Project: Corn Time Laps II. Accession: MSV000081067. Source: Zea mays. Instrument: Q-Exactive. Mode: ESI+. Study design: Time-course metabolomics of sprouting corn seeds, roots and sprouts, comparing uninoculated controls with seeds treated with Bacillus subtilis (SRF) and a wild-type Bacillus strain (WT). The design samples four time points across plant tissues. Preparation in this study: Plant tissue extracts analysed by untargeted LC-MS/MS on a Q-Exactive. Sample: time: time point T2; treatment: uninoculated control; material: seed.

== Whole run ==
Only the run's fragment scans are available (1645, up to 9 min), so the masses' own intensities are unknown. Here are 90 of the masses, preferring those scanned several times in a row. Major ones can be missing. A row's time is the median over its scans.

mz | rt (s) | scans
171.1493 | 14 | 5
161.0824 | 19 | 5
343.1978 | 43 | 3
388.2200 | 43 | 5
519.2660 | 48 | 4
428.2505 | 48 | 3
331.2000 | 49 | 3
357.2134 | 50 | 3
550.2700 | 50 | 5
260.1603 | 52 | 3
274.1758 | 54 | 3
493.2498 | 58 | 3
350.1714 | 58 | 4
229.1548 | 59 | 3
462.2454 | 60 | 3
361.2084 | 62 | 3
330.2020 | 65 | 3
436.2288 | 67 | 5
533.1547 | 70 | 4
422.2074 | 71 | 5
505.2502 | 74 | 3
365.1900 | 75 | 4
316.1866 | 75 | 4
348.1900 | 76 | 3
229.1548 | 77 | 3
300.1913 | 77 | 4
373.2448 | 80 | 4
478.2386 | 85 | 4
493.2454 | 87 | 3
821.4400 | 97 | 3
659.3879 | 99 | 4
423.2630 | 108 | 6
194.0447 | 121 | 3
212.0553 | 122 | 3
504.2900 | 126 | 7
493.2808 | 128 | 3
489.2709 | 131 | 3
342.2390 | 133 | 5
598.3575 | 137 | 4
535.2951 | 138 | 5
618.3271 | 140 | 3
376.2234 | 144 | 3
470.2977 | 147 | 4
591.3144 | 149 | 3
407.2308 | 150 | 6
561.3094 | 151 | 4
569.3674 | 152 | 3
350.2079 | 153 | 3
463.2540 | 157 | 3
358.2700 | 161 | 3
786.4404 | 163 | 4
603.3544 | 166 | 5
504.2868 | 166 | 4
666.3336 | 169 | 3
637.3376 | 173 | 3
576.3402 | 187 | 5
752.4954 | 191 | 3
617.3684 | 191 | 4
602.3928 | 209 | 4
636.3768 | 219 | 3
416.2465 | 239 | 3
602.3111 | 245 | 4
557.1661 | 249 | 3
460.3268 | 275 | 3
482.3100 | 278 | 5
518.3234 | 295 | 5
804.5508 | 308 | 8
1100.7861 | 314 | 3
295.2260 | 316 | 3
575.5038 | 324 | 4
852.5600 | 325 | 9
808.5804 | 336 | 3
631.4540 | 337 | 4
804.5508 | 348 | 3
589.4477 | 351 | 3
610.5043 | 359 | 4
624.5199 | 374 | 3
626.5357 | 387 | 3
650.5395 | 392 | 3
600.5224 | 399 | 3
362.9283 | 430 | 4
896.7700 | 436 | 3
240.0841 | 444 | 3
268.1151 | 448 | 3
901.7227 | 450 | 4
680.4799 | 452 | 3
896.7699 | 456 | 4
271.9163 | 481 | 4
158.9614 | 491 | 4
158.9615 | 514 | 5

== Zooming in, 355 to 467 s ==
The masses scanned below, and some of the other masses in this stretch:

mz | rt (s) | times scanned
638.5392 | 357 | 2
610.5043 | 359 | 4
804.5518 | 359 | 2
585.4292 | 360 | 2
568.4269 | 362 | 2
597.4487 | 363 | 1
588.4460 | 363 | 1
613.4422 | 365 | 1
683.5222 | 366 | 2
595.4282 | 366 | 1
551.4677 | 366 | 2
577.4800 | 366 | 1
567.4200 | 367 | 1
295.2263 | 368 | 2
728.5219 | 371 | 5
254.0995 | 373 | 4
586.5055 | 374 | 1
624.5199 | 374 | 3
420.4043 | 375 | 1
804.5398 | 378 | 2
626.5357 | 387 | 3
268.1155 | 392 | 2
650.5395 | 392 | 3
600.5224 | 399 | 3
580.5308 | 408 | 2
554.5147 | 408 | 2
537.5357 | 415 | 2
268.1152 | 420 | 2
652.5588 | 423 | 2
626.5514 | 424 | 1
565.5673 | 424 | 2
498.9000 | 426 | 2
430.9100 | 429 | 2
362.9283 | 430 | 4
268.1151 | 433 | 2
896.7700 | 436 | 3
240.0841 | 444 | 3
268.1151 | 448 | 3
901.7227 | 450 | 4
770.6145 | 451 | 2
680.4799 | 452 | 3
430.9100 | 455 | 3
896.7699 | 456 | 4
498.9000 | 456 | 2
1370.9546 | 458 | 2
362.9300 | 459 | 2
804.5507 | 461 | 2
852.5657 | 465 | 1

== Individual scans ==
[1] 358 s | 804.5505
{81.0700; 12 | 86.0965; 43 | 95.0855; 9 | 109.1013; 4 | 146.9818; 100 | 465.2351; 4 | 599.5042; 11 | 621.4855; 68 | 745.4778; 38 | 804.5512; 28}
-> A weak lead: PC 36:4, C44H80NO8P, [M+Na]+.
Peak formulas, by exact mass: m/z 804.5512 C44H80NNaO8P+ precursor; m/z 745.4778 C41H71NaO8P+; m/z 146.9818 C2H5NaO4P+; m/z 109.1013 C8H13+; m/z 95.0855 C7H11+; m/z 86.0965 C5H12N+; m/z 81.0700 C6H9+

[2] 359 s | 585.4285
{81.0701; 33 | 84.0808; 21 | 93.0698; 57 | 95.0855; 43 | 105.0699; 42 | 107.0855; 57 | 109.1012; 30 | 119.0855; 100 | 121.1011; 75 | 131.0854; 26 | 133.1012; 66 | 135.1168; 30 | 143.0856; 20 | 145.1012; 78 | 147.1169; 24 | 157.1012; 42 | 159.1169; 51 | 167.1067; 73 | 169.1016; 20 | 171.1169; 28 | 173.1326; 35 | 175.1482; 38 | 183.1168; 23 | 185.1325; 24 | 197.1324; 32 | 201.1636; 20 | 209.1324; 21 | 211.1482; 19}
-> Fragments with one fitting formula: 173.1326 C13H17+, 171.1169 C13H15+, 169.1016 C13H13+, 159.1169 C12H15+, 157.1012 C12H13+, 147.1169 C11H15+, 145.1012 C11H13+, 143.0856 C11H11+, 135.1168 C10H15+, 133.1012 C10H13+, 131.0854 C10H11+, 121.1011 C9H13+, 119.0855 C9H11+, 109.1012 C8H13+, 107.0855 C8H11+, 105.0699 C8H9+, 95.0855 C7H11+, 93.0698 C7H9+, 84.0808 C5H10N+, 81.0701 C6H9+. No confident formula. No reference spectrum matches.

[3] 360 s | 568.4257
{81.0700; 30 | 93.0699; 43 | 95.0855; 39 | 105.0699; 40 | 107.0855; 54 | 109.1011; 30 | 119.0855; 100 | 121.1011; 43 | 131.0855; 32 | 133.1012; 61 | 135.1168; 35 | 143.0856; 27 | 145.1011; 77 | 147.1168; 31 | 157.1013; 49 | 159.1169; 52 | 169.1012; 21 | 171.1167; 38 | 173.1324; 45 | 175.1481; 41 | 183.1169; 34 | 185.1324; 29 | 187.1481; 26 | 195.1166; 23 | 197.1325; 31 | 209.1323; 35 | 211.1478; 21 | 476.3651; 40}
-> Ion formula probably C40H55O2+. What was isolated is the M+1 isotope of that ion.

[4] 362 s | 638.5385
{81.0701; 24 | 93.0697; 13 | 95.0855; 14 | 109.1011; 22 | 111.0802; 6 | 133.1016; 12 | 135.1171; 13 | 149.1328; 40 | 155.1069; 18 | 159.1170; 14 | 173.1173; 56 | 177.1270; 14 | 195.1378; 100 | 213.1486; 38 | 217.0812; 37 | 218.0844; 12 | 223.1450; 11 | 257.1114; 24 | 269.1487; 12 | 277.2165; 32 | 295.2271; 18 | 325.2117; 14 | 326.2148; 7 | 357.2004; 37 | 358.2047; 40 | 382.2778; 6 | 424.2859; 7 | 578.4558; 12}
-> Fragments with one fitting formula: 173.1173 C9H17O3+, 159.1170 C12H15+, 155.1069 C9H15O2+, 149.1328 C11H17+, 135.1171 C10H15+, 133.1016 C10H13+, 109.1011 C8H13+, 95.0855 C7H11+, 93.0697 C7H9+, 81.0701 C6H9+. No confident formula. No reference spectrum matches.

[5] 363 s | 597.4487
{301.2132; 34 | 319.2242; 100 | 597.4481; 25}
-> Ion formula probably C36H62NaO5+. This scan alone may not settle the call.
Peak formulas, by exact mass: m/z 597.4481 C36H62NaO5+ precursor; m/z 319.2242 C18H32NaO3+; m/z 301.2132 C18H30NaO2+

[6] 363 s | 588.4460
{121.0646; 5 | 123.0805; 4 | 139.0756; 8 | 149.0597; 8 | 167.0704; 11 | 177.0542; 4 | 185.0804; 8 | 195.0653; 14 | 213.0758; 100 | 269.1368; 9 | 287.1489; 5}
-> Ion C32H62NO8+, likely [M+NH4]+ of C32H58O8; structure open. Class: Carboxylic acids and derivatives.
Ranked candidates for C32H58O8 [M+NH4]+: tris(2-ethylhexyl) 2-acetyloxypropane-1,2,3-tricarboxylate, CCCCC(CC)COC(=O)CC(CC(=O)OCC(CC)CCCC)(OC(C)=O)C(=O)OCC(CC)CCCC 27%; other 73%
Peak formulas, by exact mass: m/z 287.1489 C14H23O6+; m/z 213.0758 C10H13O5+; m/z 195.0653 C10H11O4+; m/z 185.0804 C9H13O4+; m/z 177.0542 C10H9O3+; m/z 167.0704 C9H11O3+; m/z 149.0597 C9H9O2+; m/z 139.0756 C8H11O2+; m/z 123.0805 C8H11O+; m/z 121.0646 C8H9O+

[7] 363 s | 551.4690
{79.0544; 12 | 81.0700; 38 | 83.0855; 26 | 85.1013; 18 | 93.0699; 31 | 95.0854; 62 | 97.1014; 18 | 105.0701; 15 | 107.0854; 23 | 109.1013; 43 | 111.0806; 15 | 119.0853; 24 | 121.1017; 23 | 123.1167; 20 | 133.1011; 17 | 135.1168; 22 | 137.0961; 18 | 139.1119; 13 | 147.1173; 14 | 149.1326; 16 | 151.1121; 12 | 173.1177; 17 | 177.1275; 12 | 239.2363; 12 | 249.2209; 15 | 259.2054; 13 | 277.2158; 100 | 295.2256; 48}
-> Ion formula probably C34H63O5+.
Peak formulas, by exact mass: m/z 295.2256 C18H31O3+; m/z 277.2158 C18H29O2+; m/z 259.2054 C18H27O+; m/z 249.2209 C17H29O+; m/z 239.2363 C16H31O+; m/z 177.1275 C12H17O+; m/z 173.1177 C9H17O3+; m/z 151.1121 C10H15O+; m/z 149.1326 C11H17+; m/z 147.1173 C11H15+; m/z 139.1119 C9H15O+; m/z 137.0961 C9H13O+; m/z 135.1168 C10H15+; m/z 133.1011 C10H13+; m/z 123.1167 C9H15+; m/z 121.1017 C9H13+; m/z 119.0853 C9H11+; m/z 111.0806 C7H11O+; m/z 109.1013 C8H13+; m/z 107.0854 C8H11+; m/z 105.0701 C8H9+; m/z 97.1014 C7H13+; m/z 95.0854 C7H11+; m/z 93.0699 C7H9+; m/z 85.1013 C6H13+; m/z 83.0855 C6H11+; m/z 81.0700 C6H9+; m/z 79.0544 C6H7+

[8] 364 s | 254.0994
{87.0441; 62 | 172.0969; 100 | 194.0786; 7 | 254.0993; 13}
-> [M+Na]+ of C10H17NO5; best candidate, uncertain: 2-[acetyl(2-acetyloxyethyl)amino]ethyl acetate, CC(=O)OCCN(CCOC(C)=O)C(C)=O. Class: Carboxylic acids and derivatives.
Ranked candidates for C10H17NO5 [M+Na]+: 2-[acetyl(2-acetyloxyethyl)amino]ethyl acetate, CC(=O)OCCN(CCOC(C)=O)C(C)=O 65%; other 35%
Peak formulas, by exact mass: m/z 254.0993 C10H17NNaO5+ precursor; m/z 194.0786 C8H13NNaO3+; m/z 172.0969 C8H14NO3+; m/z 87.0441 C4H7O2+

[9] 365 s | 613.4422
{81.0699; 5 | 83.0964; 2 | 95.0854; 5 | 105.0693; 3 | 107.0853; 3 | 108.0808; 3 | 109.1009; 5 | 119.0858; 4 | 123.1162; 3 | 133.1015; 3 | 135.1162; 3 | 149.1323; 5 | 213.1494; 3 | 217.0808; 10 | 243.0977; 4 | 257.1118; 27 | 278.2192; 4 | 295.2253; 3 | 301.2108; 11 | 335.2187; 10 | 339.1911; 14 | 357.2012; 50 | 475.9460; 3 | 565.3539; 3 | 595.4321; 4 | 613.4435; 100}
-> Ion formula probably C36H62NaO6+. Another ion of the same compound would help confirm this.

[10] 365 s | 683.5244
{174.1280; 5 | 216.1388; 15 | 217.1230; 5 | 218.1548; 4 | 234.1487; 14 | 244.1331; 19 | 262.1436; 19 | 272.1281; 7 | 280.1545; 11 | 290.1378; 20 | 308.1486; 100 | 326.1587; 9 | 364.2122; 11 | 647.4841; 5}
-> Ion formula probably C38H71N2O8+.
Peak formulas, by exact mass: m/z 364.2122 C20H30NO5+; m/z 326.1587 C16H24NO6+; m/z 308.1486 C16H22NO5+; m/z 290.1378 C16H20NO4+; m/z 280.1545 C15H22NO4+; m/z 272.1281 C16H18NO3+; m/z 262.1436 C15H20NO3+; m/z 244.1331 C15H18NO2+; m/z 234.1487 C14H20NO2+; m/z 218.1548 C14H20NO+; m/z 217.1230 C14H17O2+; m/z 216.1388 C14H18NO+; m/z 174.1280 C12H16N+

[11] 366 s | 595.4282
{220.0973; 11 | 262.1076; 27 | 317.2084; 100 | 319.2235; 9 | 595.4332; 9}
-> Ranked ion formulas (unconfirmed): C33H59N2O7+ 0.12. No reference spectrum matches.

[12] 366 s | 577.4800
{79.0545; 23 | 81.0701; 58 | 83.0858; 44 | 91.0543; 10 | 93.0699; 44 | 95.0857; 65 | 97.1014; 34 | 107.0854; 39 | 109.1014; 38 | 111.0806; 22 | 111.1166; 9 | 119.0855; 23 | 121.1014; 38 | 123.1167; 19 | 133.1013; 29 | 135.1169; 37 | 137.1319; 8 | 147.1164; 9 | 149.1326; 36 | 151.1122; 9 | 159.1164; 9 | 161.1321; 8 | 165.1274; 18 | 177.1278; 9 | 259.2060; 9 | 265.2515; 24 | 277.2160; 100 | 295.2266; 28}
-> Ion formula probably C36H65O5+. This scan alone may not settle the call.
Peak formulas, by exact mass: m/z 295.2266 C18H31O3+; m/z 277.2160 C18H29O2+; m/z 265.2515 C18H33O+; m/z 259.2060 C18H27O+; m/z 177.1278 C12H17O+; m/z 165.1274 C11H17O+; m/z 161.1321 C12H17+; m/z 159.1164 C12H15+; m/z 151.1122 C10H15O+; m/z 149.1326 C11H17+; m/z 147.1164 C11H15+; m/z 137.1319 C10H17+; m/z 135.1169 C10H15+; m/z 133.1013 C10H13+; m/z 123.1167 C9H15+; m/z 121.1014 C9H13+; m/z 119.0855 C9H11+; m/z 111.1166 C8H15+; m/z 111.0806 C7H11O+; m/z 109.1014 C8H13+; m/z 107.0854 C8H11+; m/z 97.1014 C7H13+; m/z 95.0857 C7H11+; m/z 93.0699 C7H9+; m/z 91.0543 C7H7+; m/z 83.0858 C6H11+; m/z 81.0701 C6H9+; m/z 79.0545 C6H7+

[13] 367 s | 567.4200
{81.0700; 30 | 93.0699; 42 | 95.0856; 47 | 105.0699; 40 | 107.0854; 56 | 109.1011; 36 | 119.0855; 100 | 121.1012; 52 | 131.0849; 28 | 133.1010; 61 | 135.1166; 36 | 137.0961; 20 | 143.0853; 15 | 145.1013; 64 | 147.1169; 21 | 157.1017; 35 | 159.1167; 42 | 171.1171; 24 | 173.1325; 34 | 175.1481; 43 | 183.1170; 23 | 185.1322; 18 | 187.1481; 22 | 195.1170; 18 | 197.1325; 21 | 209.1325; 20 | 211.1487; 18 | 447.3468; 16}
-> Ion C40H55O2+, likely [M+H]+ of C40H54O2; structure open. Class: Prenol lipids.
Ranked candidates for C40H54O2 [M+H]+: Diatoxanthin, CC(C#CC1=C(C)CC(O)CC1(C)C)=CC=CC(C)=CC=CC=C(C)C=CC=C(C)C=CC1=C(C)CC(O)CC1(C)C 11%; other 89%
Peak formulas, by exact mass: m/z 211.1487 C16H19+; m/z 209.1325 C16H17+; m/z 197.1325 C15H17+; m/z 195.1170 C15H15+; m/z 187.1481 C14H19+; m/z 185.1322 C14H17+; m/z 183.1170 C14H15+; m/z 175.1481 C13H19+; m/z 173.1325 C13H17+; m/z 171.1171 C13H15+; m/z 159.1167 C12H15+; m/z 157.1017 C12H13+; m/z 147.1169 C11H15+; m/z 145.1013 C11H13+; m/z 143.0853 C11H11+; m/z 137.0961 C9H13O+; m/z 135.1166 C10H15+; m/z 133.1010 C10H13+; m/z 131.0849 C10H11+; m/z 121.1012 C9H13+; m/z 119.0855 C9H11+; m/z 109.1011 C8H13+; m/z 107.0854 C8H11+; m/z 105.0699 C8H9+; m/z 95.0856 C7H11+; m/z 93.0699 C7H9+; m/z 81.0700 C6H9+

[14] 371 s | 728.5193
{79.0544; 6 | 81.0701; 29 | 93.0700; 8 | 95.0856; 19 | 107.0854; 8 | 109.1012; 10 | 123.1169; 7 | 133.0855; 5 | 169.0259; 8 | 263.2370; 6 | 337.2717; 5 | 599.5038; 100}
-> Likely CCCCCC=CCC=CCCCCCCCC(=O)OCC(COP(=O)(O)OC)OC(=O)CCCCCCCC=CCC=CCCCCC or a close isomer (C40H71O8P, [M+NH4]+). Class: Glycerophospholipids.
Peak formulas, by exact mass: m/z 599.5038 C39H67O4+; m/z 263.2370 C18H31O+; m/z 169.0259 C4H10O5P+; m/z 123.1169 C9H15+; m/z 109.1012 C8H13+; m/z 107.0854 C8H11+; m/z 95.0856 C7H11+; m/z 93.0700 C7H9+; m/z 81.0701 C6H9+; m/z 79.0544 C6H7+

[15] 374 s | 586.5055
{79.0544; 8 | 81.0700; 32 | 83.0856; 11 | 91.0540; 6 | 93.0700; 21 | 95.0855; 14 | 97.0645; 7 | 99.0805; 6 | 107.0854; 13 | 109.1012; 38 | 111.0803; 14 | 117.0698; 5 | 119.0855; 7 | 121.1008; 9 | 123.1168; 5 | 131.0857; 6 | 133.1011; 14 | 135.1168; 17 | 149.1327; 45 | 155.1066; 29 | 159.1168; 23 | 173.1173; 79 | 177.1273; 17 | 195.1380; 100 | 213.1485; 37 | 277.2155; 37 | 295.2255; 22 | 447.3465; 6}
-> Ion C34H68NO6+, likely [M+NH4]+ of C34H64O6; structure open. Class: Fatty Acyls. This scan alone may not settle the call.
Peak formulas, by exact mass: m/z 295.2255 C18H31O3+; m/z 277.2155 C18H29O2+; m/z 213.1485 C12H21O3+; m/z 195.1380 C12H19O2+; m/z 177.1273 C12H17O+; m/z 173.1173 C9H17O3+; m/z 159.1168 C12H15+; m/z 155.1066 C9H15O2+; m/z 149.1327 C11H17+; m/z 135.1168 C10H15+; m/z 133.1011 C10H13+; m/z 131.0857 C10H11+; m/z 123.1168 C9H15+; m/z 121.1008 C9H13+; m/z 119.0855 C9H11+; m/z 117.0698 C9H9+; m/z 111.0803 C7H11O+; m/z 109.1012 C8H13+; m/z 107.0854 C8H11+; m/z 99.0805 C6H11O+; m/z 97.0645 C6H9O+; m/z 95.0855 C7H11+; m/z 93.0700 C7H9+; m/z 91.0540 C7H7+; m/z 83.0856 C6H11+; m/z 81.0700 C6H9+; m/z 79.0544 C6H7+

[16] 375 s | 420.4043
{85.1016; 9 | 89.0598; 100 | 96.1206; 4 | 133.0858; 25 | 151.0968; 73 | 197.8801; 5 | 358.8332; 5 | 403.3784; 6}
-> [M+NH4]+ of C24H50O4; a weak lead is 2-[2-(2-octadecoxyethoxy)ethoxy]ethanol, CCCCCCCCCCCCCCCCCCOCCOCCOCCO or something close to it. Class: Organooxygen compounds.
Peak formulas, by exact mass: m/z 403.3784 C24H51O4+; m/z 151.0968 C6H15O4+; m/z 85.1016 C6H13+

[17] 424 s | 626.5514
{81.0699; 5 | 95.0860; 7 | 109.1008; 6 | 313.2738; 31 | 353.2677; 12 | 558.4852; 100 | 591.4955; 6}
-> Ranked ion formulas (unconfirmed): C41H72NO3+ 0.78. If C41H72NO3+: peaks explained: 558.4852 C36H64NO3+, 313.2738 C19H37O3+, 109.1008 C8H13+, 95.0860 C7H11+, 81.0699 C6H9+. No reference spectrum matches.

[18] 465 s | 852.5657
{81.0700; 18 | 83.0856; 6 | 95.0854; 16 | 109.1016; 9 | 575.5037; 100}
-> Fragments with one fitting formula: 109.1016 C8H13+, 95.0854 C7H11+, 83.0856 C6H11+, 81.0700 C6H9+. No confident formula. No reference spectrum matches.

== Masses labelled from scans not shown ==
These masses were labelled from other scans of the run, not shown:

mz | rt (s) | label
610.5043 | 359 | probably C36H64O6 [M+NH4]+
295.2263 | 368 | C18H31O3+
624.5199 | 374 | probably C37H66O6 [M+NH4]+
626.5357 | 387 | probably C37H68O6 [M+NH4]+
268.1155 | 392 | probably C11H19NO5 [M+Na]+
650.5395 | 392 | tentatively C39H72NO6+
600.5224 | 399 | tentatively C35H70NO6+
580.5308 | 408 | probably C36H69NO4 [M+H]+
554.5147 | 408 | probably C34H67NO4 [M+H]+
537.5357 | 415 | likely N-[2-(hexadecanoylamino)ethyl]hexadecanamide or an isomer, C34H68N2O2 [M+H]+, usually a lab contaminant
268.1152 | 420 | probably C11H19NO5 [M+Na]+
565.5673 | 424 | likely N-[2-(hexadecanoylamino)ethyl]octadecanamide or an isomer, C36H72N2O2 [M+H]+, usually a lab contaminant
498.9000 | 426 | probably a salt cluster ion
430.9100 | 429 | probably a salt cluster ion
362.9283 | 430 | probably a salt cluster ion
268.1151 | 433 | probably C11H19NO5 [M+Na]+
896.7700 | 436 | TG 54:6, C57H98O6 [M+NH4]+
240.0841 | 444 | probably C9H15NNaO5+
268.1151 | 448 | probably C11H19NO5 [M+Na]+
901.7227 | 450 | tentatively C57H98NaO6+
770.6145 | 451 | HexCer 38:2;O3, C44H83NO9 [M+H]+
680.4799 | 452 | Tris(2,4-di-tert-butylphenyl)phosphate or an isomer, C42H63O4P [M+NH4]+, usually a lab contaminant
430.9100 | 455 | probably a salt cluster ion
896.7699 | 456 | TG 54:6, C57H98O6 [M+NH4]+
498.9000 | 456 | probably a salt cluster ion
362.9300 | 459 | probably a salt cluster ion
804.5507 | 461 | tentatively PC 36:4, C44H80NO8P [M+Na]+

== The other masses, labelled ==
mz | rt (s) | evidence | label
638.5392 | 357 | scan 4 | not assigned
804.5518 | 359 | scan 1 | tentatively PC 36:4, C44H80NO8P [M+Na]+
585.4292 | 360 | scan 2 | not assigned
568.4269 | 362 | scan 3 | perhaps an isotope peak of C40H55O2+
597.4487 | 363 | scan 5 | tentatively C36H62NaO5+
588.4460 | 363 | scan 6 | probably C32H58O8 [M+NH4]+
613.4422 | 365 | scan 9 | tentatively C36H62NaO6+
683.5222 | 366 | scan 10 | tentatively C38H71N2O8+
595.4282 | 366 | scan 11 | not assigned
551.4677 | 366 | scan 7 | tentatively C34H63O5+
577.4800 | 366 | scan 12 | tentatively C36H65O5+
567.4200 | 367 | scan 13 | probably C40H54O2 [M+H]+
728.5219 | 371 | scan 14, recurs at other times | likely CCCCCC=CCC=CCCCCCCCC(=O)OCC(COP(=O)(O)OC)OC(=O)CCCCCCCC=CCC=CCCCCC or an isomer, C40H71O8P [M+NH4]+ (perhaps background, or a peak's tail)
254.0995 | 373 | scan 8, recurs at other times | tentatively 2-[acetyl(2-acetyloxyethyl)amino]ethyl acetate, C10H17NO5 [M+Na]+, usually a lab contaminant (perhaps background, or a peak's tail)
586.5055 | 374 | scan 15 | probably C34H64O6 [M+NH4]+
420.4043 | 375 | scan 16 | tentatively 2-[2-(2-octadecoxyethoxy)ethoxy]ethanol or an isomer, C24H50O4 [M+NH4]+, usually a lab contaminant
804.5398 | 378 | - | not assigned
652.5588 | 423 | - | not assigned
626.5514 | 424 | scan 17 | not assigned
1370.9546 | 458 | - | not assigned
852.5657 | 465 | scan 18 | not assigned